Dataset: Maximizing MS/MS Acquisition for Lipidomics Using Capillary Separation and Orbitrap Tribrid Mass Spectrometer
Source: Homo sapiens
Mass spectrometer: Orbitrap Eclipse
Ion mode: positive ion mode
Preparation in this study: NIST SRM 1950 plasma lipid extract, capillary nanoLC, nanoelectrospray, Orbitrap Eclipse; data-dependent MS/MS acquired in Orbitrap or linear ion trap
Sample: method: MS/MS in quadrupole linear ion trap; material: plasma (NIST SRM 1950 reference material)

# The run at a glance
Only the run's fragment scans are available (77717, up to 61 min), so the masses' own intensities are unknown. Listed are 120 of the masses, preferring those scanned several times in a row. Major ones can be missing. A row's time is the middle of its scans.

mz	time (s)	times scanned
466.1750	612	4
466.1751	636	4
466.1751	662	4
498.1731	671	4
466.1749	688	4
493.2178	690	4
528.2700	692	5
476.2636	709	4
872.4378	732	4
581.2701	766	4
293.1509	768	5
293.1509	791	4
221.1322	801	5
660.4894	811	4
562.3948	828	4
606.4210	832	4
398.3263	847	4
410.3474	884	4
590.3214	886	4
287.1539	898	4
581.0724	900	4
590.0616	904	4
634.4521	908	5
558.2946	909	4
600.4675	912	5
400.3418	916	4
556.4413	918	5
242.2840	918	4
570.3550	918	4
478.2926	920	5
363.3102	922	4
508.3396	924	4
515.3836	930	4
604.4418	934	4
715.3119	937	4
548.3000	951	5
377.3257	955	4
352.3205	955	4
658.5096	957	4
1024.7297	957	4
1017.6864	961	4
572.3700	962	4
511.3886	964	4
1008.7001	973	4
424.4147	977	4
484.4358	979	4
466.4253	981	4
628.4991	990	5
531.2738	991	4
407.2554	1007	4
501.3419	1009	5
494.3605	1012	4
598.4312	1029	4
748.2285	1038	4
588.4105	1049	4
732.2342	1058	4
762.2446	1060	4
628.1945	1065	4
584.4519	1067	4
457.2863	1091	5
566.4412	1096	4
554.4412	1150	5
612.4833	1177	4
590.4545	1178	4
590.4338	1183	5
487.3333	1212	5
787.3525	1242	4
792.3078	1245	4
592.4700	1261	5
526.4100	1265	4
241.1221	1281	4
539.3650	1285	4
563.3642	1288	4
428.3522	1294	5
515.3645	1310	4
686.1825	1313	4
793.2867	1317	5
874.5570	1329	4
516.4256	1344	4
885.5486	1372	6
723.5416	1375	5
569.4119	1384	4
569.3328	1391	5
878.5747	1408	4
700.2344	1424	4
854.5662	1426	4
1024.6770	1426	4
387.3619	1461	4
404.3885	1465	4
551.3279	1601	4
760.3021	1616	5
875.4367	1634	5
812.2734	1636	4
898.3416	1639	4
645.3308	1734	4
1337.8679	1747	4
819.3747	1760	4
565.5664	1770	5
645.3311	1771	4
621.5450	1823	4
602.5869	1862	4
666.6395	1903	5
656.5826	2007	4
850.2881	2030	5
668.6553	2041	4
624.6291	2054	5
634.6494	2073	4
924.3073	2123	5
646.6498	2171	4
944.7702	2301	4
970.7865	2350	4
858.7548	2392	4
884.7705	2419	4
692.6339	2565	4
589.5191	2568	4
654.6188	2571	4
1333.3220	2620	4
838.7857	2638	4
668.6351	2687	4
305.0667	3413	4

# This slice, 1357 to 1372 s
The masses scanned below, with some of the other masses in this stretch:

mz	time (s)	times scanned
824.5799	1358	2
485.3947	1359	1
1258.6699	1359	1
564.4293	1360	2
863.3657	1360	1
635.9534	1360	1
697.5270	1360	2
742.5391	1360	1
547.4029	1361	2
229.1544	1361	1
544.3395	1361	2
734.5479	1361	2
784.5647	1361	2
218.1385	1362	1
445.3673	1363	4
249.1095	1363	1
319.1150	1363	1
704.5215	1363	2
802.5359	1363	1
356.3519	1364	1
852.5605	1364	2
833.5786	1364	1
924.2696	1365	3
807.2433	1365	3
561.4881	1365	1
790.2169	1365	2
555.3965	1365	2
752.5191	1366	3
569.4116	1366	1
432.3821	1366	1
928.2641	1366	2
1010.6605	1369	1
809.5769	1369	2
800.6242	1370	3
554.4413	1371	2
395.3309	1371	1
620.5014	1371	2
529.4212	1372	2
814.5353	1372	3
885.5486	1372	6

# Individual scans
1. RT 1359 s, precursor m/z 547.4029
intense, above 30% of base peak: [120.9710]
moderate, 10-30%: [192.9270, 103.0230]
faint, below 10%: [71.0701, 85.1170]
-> Tentative composition C30H59O6S+. A better scan would help confirm this. Much of the strong signal is not assigned to this ion.

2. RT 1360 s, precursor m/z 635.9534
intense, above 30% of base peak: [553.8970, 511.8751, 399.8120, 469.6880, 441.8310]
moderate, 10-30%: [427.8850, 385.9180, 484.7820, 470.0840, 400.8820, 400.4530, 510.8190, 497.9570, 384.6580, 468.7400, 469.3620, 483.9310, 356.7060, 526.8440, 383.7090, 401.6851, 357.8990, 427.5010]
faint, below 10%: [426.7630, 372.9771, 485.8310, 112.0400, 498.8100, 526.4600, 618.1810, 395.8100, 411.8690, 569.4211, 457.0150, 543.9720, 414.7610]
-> Likely inorganic or metal-containing ion.

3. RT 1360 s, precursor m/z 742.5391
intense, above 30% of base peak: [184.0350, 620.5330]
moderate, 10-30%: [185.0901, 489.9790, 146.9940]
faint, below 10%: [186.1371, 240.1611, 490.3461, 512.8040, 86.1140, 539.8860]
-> Tentative composition C41H77NO8P+. A better scan would help confirm this.

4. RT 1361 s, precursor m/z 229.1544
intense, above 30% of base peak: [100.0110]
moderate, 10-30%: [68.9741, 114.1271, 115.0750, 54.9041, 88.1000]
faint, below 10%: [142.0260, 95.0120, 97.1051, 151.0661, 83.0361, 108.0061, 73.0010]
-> Tentative composition C11H21N2O3+. A better scan would help confirm this. Much of the strong signal is not assigned to this ion.

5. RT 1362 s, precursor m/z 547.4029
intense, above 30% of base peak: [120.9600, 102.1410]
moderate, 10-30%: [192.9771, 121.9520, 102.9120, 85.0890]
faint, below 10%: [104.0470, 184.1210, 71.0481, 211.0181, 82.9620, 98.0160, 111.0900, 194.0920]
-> Tentative composition C30H59O6S+. A better scan would help confirm this. Much of the strong signal is not assigned to this ion.

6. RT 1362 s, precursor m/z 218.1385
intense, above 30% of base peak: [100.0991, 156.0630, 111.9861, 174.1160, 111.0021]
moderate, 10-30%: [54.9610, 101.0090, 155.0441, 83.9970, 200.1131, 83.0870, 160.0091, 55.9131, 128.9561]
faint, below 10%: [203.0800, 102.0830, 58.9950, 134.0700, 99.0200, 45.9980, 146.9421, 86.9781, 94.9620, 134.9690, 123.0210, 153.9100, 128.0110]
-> Tentative composition C10H20NO4+. Much of the strong signal is not assigned to this ion.

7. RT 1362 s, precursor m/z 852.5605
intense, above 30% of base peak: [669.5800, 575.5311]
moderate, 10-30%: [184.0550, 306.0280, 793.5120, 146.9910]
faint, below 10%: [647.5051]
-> Tentative composition C48H79NNaO10+. This ion alone may not settle the call.
Fragment ions:
  669.5800 C44H77O4+
  146.9910 C4H3O6+

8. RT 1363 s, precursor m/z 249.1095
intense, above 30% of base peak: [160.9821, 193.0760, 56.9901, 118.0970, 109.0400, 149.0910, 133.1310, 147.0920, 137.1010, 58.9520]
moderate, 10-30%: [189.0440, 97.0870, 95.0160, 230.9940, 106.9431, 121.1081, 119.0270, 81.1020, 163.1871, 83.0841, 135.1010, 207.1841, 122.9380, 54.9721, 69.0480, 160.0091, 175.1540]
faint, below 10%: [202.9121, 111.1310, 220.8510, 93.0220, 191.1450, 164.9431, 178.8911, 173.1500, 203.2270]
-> The ion is C12H18NaO4+. This ion alone may not settle the call. Much of the strong signal is not assigned to this ion.

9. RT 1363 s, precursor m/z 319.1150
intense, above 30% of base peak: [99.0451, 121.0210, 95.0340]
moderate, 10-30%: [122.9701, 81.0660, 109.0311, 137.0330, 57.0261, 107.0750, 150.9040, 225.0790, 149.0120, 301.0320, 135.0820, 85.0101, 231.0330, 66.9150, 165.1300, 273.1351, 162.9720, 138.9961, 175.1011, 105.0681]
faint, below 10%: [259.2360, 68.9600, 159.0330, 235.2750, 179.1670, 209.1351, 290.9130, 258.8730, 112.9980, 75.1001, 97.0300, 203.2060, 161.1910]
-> Tentative composition C15H20NaO6+.

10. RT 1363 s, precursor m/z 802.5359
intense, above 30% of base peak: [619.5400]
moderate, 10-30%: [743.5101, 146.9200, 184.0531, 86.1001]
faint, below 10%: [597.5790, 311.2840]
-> Likely formula C44H78NO8P ([M+Na]+, ion C44H78NNaO8P+). Class: Glycerophospholipids. A better scan would help confirm this.

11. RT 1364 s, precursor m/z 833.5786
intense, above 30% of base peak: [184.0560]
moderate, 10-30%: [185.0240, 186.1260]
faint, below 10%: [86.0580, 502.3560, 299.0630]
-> Tentative composition C47H82N2O8P+. This ion alone may not settle the call.

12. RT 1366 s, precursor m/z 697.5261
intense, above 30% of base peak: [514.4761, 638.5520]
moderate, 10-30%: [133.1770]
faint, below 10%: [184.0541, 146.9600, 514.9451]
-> The ion is C37H75N2NaO6P+. A better scan would help confirm this.

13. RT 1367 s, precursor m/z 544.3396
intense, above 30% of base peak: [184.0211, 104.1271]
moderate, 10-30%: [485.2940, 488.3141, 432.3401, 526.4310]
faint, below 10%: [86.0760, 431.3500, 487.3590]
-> The ion is C28H51NO7P+. A better scan would help confirm this. Much of the strong signal is not assigned to this ion.

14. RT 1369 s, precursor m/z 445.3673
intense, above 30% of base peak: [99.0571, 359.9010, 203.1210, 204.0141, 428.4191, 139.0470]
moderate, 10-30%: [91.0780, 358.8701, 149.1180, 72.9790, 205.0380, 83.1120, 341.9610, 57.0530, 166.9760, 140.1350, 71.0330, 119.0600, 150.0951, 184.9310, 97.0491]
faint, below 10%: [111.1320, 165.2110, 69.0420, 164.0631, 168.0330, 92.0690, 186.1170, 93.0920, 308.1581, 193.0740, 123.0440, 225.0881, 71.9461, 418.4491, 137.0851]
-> Likely siloxane background ion. A better scan would help confirm this.

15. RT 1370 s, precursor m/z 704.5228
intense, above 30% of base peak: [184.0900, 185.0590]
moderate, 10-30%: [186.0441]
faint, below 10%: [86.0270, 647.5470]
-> The ion is C38H75NO8P+. A better scan would help confirm this.

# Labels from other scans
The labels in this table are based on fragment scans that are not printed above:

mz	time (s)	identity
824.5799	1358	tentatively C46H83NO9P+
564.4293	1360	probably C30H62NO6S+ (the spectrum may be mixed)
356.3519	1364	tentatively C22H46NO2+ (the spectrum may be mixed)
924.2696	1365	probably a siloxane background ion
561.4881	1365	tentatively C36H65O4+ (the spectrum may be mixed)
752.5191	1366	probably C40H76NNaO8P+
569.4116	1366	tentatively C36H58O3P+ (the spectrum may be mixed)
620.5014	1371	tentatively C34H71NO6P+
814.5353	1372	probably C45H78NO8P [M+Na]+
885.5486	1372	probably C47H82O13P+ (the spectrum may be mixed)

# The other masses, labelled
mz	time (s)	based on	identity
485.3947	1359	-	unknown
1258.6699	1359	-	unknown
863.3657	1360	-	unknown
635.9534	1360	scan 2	probably an inorganic or metal-containing ion
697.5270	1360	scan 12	probably C37H75N2NaO6P+
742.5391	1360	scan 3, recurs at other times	tentatively C41H77NO8P+ (perhaps background, or a peak's tail)
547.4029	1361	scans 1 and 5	tentatively C30H59O6S+ (the spectrum may be mixed)
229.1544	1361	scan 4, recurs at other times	tentatively C11H21N2O3+ (the spectrum may be mixed) (perhaps background, or a peak's tail)
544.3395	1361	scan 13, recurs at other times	probably C28H51NO7P+ (the spectrum may be mixed) (perhaps background, or a peak's tail)
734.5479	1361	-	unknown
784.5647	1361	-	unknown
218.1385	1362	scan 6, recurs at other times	tentatively C10H20NO4+ (the spectrum may be mixed) (perhaps background, or a peak's tail)
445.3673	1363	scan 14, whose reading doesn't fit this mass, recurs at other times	unknown (perhaps background, or a peak's tail)
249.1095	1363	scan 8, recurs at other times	probably C12H18NaO4+ (the spectrum may be mixed) (perhaps background, or a peak's tail)
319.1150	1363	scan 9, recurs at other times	tentatively C15H20NaO6+ (perhaps background, or a peak's tail)
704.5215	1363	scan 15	probably C38H75NO8P+
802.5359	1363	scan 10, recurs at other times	probably C44H78NO8P [M+Na]+ (perhaps background, or a peak's tail)
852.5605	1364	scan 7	tentatively C48H79NNaO10+
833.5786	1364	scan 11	tentatively C47H82N2O8P+
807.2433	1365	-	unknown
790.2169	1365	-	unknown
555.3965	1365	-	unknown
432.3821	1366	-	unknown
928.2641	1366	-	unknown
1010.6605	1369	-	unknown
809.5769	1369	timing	probably [M+NH4]+ of the molecule that gives 814.5353 (C45H78NO8P)
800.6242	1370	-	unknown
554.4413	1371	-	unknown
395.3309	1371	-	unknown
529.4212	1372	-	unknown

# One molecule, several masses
- At 1372 s, 2 masses probably come from one molecule, C45H78NO8P: 814.5353 [M+Na]+ and 809.5769 [M+NH4]+.